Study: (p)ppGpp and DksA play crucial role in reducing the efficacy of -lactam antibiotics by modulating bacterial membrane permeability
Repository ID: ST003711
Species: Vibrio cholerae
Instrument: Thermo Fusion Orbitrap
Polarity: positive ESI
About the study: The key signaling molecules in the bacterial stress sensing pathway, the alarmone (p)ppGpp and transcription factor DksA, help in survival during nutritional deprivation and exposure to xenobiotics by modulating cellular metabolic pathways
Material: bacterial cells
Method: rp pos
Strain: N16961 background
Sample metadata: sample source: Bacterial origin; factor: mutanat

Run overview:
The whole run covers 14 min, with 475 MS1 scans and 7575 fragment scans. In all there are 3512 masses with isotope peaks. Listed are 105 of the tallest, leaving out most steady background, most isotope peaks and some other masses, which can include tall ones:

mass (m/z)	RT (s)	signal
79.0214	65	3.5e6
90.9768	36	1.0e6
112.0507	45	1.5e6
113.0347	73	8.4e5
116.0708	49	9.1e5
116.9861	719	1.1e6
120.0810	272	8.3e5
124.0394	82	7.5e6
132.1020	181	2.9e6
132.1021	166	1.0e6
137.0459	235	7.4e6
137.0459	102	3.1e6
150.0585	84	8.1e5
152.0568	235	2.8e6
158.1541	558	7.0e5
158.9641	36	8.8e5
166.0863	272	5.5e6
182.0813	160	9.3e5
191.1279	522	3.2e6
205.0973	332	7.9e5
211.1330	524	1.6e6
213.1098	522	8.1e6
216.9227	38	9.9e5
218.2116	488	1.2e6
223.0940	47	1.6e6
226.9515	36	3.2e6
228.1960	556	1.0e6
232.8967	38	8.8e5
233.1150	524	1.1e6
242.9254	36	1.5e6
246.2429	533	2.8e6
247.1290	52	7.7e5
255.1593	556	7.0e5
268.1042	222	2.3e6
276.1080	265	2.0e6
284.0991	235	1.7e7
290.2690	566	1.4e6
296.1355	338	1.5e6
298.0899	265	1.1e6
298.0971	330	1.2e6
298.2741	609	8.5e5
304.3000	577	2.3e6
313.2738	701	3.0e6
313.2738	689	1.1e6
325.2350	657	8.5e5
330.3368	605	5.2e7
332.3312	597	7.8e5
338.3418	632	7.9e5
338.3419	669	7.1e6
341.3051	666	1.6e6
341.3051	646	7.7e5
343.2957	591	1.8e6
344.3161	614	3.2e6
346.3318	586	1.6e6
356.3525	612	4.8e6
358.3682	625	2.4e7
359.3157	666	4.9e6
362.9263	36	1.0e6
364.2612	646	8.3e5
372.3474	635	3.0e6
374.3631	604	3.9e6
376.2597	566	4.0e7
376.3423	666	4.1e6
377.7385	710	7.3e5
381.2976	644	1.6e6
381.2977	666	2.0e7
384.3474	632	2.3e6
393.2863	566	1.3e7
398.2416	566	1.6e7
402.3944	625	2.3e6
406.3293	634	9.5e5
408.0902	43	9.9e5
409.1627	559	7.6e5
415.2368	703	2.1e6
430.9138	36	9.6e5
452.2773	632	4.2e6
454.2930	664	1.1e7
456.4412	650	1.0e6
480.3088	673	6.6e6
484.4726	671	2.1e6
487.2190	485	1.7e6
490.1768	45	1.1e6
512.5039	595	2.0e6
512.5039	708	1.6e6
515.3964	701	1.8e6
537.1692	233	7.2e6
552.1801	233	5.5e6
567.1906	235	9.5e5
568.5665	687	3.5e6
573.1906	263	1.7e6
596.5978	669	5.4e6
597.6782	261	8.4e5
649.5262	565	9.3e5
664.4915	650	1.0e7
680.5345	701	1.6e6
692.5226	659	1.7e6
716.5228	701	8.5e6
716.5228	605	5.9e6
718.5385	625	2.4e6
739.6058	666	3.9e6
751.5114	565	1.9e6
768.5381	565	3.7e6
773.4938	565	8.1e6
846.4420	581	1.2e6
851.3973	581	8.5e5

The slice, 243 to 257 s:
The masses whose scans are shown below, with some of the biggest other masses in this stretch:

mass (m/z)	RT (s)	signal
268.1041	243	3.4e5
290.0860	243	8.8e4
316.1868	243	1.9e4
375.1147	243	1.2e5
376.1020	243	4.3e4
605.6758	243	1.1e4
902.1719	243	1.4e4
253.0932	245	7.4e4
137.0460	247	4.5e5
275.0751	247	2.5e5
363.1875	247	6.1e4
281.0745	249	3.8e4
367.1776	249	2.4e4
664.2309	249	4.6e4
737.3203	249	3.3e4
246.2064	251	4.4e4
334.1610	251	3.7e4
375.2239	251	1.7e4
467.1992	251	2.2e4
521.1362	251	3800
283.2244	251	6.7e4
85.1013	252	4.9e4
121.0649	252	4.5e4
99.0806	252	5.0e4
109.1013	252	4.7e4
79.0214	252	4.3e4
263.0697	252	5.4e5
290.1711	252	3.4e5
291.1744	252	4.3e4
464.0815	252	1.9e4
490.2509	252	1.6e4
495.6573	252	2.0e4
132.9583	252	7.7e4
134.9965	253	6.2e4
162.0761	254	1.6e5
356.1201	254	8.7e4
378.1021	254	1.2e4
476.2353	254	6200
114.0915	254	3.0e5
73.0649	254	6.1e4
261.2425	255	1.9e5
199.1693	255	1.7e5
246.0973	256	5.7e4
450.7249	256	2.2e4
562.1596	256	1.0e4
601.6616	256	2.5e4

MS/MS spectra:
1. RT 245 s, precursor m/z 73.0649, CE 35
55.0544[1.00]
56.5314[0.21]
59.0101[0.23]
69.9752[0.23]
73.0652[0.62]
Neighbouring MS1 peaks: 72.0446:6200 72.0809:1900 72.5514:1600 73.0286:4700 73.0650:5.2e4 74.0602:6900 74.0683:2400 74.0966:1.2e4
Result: Ion C4H9O+, likely [M+H]+ of C4H8O; structure open.
Peaks: m/z 73.0652 C4H9O+ precursor; m/z 55.0544 C4H7+ (loss of H2O)
Structure candidates for C4H8O [M+H]+, most likely first: 2-methylpropanal, CC(C)C=O 11%; Butanal, CCCC=O 10%; Butanone, CCC(C)=O 10%; Cyclobutanol, OC1CCC1 4%; other 65%

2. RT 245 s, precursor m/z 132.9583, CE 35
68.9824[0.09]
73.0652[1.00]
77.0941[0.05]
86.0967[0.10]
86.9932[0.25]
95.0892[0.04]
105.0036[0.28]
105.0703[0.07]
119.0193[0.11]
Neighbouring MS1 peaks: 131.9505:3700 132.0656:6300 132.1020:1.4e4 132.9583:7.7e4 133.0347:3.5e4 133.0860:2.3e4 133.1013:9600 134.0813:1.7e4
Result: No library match. Formula: undetermined.

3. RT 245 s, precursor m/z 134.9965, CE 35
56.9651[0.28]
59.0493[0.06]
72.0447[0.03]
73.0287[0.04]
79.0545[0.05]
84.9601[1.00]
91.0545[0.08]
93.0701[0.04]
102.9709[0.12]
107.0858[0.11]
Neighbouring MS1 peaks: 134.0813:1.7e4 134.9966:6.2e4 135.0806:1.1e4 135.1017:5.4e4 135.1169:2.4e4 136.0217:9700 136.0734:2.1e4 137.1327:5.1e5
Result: Reads as inorganic or metal-containing ion. The spectrum may be mixed.

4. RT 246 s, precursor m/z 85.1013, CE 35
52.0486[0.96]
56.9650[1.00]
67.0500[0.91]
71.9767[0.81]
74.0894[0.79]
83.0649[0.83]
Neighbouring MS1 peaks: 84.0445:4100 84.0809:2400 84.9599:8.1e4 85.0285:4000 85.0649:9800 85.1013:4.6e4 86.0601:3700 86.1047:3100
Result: Ion formula probably C6H13+. Some main peaks are unassigned, so the spectrum may be mixed. The spectrum may be mixed.

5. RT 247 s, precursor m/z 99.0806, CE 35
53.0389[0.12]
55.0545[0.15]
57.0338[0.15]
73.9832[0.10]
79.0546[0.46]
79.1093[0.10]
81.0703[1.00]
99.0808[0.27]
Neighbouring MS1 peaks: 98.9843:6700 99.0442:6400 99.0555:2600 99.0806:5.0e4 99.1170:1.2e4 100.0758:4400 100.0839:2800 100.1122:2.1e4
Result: Ion C6H11O+, likely [M+H]+ of C6H10O; structure open.
Peaks: m/z 99.0808 C6H11O+ precursor; m/z 81.0703 C6H9+ (loss of H2O); m/z 57.0338 C3H5O+ (loss of C3H6); m/z 55.0545 C4H7+ (loss of C2H4O); m/z 53.0389 C4H5+ (loss of C2H6O)
Structure candidates for C6H10O [M+H]+, most likely first: Cyclohexanone, O=C1CCCCC1 21%; 3-methylcyclopentanone, CC1CCC(=O)C1 8%; 4-hexen-3-one, CC=CC(=O)CC 7%; other 64%

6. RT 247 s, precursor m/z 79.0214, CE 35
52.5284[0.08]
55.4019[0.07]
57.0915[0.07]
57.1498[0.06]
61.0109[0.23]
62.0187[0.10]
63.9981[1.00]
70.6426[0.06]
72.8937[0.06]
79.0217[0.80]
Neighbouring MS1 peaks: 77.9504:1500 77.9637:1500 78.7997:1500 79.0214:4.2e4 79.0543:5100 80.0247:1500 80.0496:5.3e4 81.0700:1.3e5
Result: [M+H]+ of C2H6OS: Dimethyl sulfoxide, C[S+](C)[O-].
Peaks: m/z 79.0217 C2H7OS+ precursor; m/z 61.0109 C2H5S+ (loss of H2O)
Structure candidates for C2H6OS [M+H]+, most likely first: Dimethyl sulfoxide, C[S+](C)[O-] 90%; other 10%

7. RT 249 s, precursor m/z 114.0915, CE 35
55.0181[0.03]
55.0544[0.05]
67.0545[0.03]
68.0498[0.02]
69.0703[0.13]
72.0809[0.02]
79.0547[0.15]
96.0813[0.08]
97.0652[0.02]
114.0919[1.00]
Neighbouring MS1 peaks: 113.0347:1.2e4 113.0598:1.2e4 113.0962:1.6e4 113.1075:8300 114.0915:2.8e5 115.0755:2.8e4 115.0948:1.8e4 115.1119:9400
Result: Composition C6H12NO+; not identified further.
Peaks: m/z 114.0919 C6H12NO+ precursor; m/z 97.0652 C6H9O+ (loss of NH3); m/z 96.0813 C6H10N+ (loss of H2O); m/z 79.0547 C6H7+ (loss of H2O + NH3); m/z 72.0809 C4H10N+ (loss of C2H2O); m/z 69.0703 C5H9+ (loss of CH3NO); m/z 68.0498 C4H6N+ (loss of C2H6O); m/z 67.0545 C5H7+ (loss of CH5NO); m/z 55.0544 C4H7+ (loss of C2H5NO); m/z 55.0181 C3H3O+ (loss of C3H9N)

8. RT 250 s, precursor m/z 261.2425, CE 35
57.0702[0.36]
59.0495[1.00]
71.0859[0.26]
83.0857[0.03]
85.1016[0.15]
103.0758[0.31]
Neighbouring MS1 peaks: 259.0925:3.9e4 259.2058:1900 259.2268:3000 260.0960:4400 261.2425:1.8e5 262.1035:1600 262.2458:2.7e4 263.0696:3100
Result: Ion C15H33O3+, likely [M+H]+ of C15H32O3; structure open. Likely class: Organooxygen compounds.
Peaks: m/z 103.0758 C5H11O2+; m/z 85.1016 C6H13+; m/z 71.0859 C5H11+; m/z 59.0495 C3H7O+; m/z 57.0702 C4H9+
Structure candidates for C15H32O3 [M+H]+, most likely first: 1-[2-(2-methoxyethoxy)ethoxy]decane, CCCCCCCCCCOCCOCCOC 45%; other 55%

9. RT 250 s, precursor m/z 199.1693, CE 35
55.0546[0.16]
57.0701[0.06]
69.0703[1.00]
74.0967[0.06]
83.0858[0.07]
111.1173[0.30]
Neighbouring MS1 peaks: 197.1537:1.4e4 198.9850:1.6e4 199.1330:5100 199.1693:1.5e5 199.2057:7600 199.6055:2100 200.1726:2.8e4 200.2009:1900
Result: Composition C12H23O2+; not identified further.
Peaks: m/z 111.1173 C8H15+ (loss of C4H8O2); m/z 83.0858 C6H11+; m/z 69.0703 C5H9+; m/z 57.0701 C4H9+; m/z 55.0546 C4H7+

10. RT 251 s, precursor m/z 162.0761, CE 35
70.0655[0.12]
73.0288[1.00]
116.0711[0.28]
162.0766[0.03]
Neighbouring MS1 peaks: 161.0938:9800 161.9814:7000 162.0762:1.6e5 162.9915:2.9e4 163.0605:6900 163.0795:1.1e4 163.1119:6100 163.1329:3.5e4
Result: Composition C6H12NO4+; not identified further.
Peaks: m/z 162.0766 C6H12NO4+ precursor; m/z 116.0711 C5H10NO2+ (loss of CH2O2); m/z 73.0288 C3H5O2+ (loss of C3H7NO2); m/z 70.0655 C4H8N+ (loss of C2H4O4)

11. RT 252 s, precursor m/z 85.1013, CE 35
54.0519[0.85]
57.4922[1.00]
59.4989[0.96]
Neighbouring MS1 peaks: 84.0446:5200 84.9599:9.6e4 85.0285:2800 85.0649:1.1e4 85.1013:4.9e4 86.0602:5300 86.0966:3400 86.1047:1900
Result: Ion formula probably C6H13+. A better scan would help confirm this. Some main peaks are unassigned, so the spectrum may be mixed. The spectrum may be mixed.

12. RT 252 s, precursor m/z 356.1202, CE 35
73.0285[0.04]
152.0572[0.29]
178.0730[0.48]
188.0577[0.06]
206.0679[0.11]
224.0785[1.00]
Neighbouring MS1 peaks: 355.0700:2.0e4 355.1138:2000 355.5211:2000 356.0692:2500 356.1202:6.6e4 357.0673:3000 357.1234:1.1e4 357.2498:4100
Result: Ion C13H18N5O7+, likely [M+H]+ of C13H17N5O7; structure open. Likely class: Purine nucleosides.
Peaks: m/z 224.0785 C8H10N5O3+; m/z 206.0679 C8H8N5O2+; m/z 188.0577 C8H6N5O+; m/z 178.0730 C7H8N5O+; m/z 152.0572 C5H6N5O+
Structure candidates for C13H17N5O7 [M+H]+, most likely first: CC(Nc1nc(O)c2ncn(C3OC(CO)C(O)C3O)c2n1)C(=O)O 24%; O=C(O)CCNc1nc2c(ncn2C2OC(CO)C(O)C2O)c(=O)[nH]1 4%; CC(=O)C(O)Nc1nc2c(ncn2C2OC(CO)C(O)C2O)c(=O)[nH]1 (in silico) 4%; other 68%

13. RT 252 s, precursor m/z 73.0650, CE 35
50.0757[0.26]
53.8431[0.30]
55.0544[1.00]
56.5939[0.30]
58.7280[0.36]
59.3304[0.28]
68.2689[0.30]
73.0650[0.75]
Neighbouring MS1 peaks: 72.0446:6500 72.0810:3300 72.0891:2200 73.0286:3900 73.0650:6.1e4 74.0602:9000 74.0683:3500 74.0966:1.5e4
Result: Ion formula probably C4H9O+. Some main peaks are unassigned, so the spectrum may be mixed.

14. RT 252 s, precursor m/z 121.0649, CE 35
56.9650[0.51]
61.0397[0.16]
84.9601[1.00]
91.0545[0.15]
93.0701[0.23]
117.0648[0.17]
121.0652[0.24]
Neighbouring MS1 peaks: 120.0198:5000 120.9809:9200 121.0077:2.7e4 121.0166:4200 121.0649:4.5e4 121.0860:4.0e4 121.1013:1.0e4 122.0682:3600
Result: Composition C8H9O+; not identified further. Possibly formed in the source. Some main peaks are unassigned, so the spectrum may be mixed. The spectrum may be mixed.

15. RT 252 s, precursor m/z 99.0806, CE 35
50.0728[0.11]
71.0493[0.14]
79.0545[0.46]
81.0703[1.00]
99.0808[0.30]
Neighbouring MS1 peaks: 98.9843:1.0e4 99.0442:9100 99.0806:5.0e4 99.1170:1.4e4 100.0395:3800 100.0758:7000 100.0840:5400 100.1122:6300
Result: Ion C6H11O+, likely [M+H]+ of C6H10O; structure open.
Peaks: m/z 99.0808 C6H11O+ precursor; m/z 81.0703 C6H9+ (loss of H2O); m/z 71.0493 C4H7O+ (loss of C2H4)
Structure candidates for C6H10O [M+H]+, most likely first: Methylpentynol, C#CC(C)(O)CC 17%; Cyclohexanone, O=C1CCCCC1 6%; 1-cyclobutylethanone, CC(=O)C1CCC1 5%; other 72%

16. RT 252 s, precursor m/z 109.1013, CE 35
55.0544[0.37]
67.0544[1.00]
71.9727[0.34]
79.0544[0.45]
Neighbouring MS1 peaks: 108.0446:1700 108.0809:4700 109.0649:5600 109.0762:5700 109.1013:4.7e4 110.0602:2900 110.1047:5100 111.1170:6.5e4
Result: Composition C8H13+; not identified further. Possibly formed in the source.
Peaks: m/z 79.0544 C6H7+ (loss of C2H6); m/z 67.0544 C5H7+ (loss of C3H6); m/z 55.0544 C4H7+ (loss of C4H6)

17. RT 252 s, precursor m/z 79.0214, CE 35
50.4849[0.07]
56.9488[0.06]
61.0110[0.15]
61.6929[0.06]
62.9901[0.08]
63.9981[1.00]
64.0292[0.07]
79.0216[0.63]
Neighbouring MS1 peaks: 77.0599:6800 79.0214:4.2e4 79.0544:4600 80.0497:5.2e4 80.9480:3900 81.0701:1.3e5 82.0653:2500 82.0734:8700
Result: [M+H]+ of C2H6OS: Dimethyl sulfoxide, C[S+](C)[O-].
Peaks: m/z 79.0216 C2H7OS+ precursor; m/z 62.9901 CH3OS+ (loss of CH4); m/z 61.0110 C2H5S+ (loss of H2O)
Structure candidates for C2H6OS [M+H]+, most likely first: Dimethyl sulfoxide, C[S+](C)[O-] 91%; other 9%

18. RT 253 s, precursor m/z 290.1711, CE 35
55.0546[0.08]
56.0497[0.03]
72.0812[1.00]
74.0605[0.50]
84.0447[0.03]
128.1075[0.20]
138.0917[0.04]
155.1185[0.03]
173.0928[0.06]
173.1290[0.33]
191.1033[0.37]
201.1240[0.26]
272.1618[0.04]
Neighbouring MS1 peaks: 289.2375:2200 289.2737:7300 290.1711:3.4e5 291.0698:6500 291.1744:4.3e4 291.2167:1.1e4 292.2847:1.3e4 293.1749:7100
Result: [M+H]+ of C12H23N3O5; a weak lead is Val-Thr-Ala, CC(NC(=O)C(NC(=O)C(N)C(C)C)C(C)O)C(=O)O or something close to it.
Peaks: m/z 201.1240 C9H17N2O3+ (loss of C3H7NO2); m/z 191.1033 C7H15N2O4+ (loss of C5H9NO); m/z 173.1290 C8H17N2O2+; m/z 173.0928 C7H13N2O3+; m/z 138.0917 C8H12NO+; m/z 128.1075 C7H14NO+; m/z 74.0605 C3H8NO+; m/z 72.0812 C4H10N+; m/z 55.0546 C4H7+
Structure candidates for C12H23N3O5 [M+H]+, most likely first: Val-Thr-Ala, CC(NC(=O)C(NC(=O)C(N)C(C)C)C(C)O)C(=O)O 41%; other 59%

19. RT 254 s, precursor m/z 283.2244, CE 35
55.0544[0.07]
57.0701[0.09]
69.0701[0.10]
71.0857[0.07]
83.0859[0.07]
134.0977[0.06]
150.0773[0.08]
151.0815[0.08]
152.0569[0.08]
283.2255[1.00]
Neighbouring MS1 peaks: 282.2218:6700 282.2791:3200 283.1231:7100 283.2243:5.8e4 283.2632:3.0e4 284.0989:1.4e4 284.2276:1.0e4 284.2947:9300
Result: Ion C15H32NaO3+, likely [M+Na]+ of C15H32O3; structure open. Another ion of the same compound would help confirm this.
Peaks: m/z 283.2255 C15H32NaO3+ precursor; m/z 83.0859 C6H11+; m/z 71.0857 C5H11+; m/z 69.0701 C5H9+; m/z 57.0701 C4H9+; m/z 55.0544 C4H7+

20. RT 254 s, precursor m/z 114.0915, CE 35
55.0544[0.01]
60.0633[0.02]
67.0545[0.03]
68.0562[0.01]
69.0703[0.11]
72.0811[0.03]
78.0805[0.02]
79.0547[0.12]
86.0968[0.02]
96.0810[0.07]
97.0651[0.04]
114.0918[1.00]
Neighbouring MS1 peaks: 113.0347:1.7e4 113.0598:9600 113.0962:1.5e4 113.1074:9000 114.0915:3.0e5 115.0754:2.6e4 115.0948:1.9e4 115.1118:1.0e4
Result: Composition C6H12NO+; not identified further.
Peaks: m/z 114.0918 C6H12NO+ precursor; m/z 97.0651 C6H9O+ (loss of NH3); m/z 96.0810 C6H10N+ (loss of H2O); m/z 86.0968 C5H12N+ (loss of CO); m/z 79.0547 C6H7+ (loss of H2O + NH3); m/z 72.0811 C4H10N+ (loss of C2H2O); m/z 69.0703 C5H9+ (loss of CH3NO); m/z 67.0545 C5H7+ (loss of CH5NO); m/z 55.0544 C4H7+ (loss of C2H5NO)

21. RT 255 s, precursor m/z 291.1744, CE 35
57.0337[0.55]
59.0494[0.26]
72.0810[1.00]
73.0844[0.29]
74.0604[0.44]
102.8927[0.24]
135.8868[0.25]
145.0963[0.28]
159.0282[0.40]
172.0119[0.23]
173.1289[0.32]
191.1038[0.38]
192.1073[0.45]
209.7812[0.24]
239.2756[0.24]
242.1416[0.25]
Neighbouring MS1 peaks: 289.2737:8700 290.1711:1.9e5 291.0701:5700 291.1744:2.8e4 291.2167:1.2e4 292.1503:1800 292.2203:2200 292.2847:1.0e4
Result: Ion C12H24N3O5+, likely [M+H]+ of C12H23N3O5; structure open. The selected precursor is its M+1 isotope peak.

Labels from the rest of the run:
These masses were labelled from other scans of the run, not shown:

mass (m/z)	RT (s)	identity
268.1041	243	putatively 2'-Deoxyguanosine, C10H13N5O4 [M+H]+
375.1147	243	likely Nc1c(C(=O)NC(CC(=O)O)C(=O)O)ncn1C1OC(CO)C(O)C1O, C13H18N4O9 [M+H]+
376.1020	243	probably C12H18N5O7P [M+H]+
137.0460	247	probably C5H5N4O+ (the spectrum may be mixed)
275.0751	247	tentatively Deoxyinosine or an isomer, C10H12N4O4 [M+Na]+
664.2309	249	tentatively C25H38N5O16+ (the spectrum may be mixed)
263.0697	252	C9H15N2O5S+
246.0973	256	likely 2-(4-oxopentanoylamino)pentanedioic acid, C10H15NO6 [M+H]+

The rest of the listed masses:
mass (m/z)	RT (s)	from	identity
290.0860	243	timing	probably [M+Na]+ of the molecule that gives 268.1041 (putatively 2'-Deoxyguanosine)
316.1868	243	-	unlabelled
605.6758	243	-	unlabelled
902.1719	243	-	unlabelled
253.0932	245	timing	probably [M+H]+ of the molecule that gives 275.0751 (tentatively Deoxyinosine or an isomer)
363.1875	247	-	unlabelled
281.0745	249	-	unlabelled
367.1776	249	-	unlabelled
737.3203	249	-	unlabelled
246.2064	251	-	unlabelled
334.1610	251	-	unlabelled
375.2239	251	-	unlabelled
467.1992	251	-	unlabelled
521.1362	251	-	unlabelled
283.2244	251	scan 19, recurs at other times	probably C15H32O3 [M+Na]+ (perhaps background, or a peak's tail)
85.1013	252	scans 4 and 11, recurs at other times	tentatively C6H13+ (the spectrum may be mixed) (perhaps background, or a peak's tail)
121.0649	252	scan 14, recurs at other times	probably C8H9O+ (the spectrum may be mixed) (perhaps background, or a peak's tail)
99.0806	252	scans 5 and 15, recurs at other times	probably C6H10O [M+H]+ (perhaps background, or a peak's tail)
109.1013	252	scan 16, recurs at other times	C8H13+ (perhaps background, or a peak's tail)
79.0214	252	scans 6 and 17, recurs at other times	Dimethyl sulfoxide, C2H6OS [M+H]+, usually a lab contaminant (perhaps background, or a peak's tail)
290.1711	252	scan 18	tentatively Val-Thr-Ala or an isomer, C12H23N3O5 [M+H]+
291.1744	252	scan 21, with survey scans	probably an isotope peak of 290.1711
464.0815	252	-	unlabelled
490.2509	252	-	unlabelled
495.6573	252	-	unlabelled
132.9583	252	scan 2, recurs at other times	unlabelled (perhaps background, or a peak's tail)
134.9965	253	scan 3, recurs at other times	probably an inorganic or metal-containing ion (perhaps background, or a peak's tail)
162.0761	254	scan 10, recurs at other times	C6H12NO4+ (perhaps background, or a peak's tail)
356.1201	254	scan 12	probably C13H17N5O7 [M+H]+
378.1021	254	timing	probably [M+Na]+ of the molecule that gives 356.1201 (C13H17N5O7)
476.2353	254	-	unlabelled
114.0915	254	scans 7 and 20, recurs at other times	C6H12NO+ (perhaps background, or a peak's tail)
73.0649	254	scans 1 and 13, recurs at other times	probably C4H8O [M+H]+ (perhaps background, or a peak's tail)
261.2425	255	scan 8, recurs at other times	probably C15H32O3 [M+H]+ (perhaps background, or a peak's tail)
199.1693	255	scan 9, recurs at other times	C12H23O2+ (perhaps background, or a peak's tail)
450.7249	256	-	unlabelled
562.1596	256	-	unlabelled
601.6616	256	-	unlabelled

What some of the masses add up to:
- At 243 s, 2 masses probably come from one molecule, putatively 2'-Deoxyguanosine (C10H13N5O4): 268.1041 [M+H]+ and 290.0860 [M+Na]+.
- At 247 s, 2 masses probably come from one molecule, tentatively Deoxyinosine or an isomer (C10H12N4O4): 275.0751 [M+Na]+ and 253.0932 [M+H]+.
- At 254 s, 2 masses probably come from one molecule, C13H17N5O7: 356.1201 [M+H]+ and 378.1021 [M+Na]+.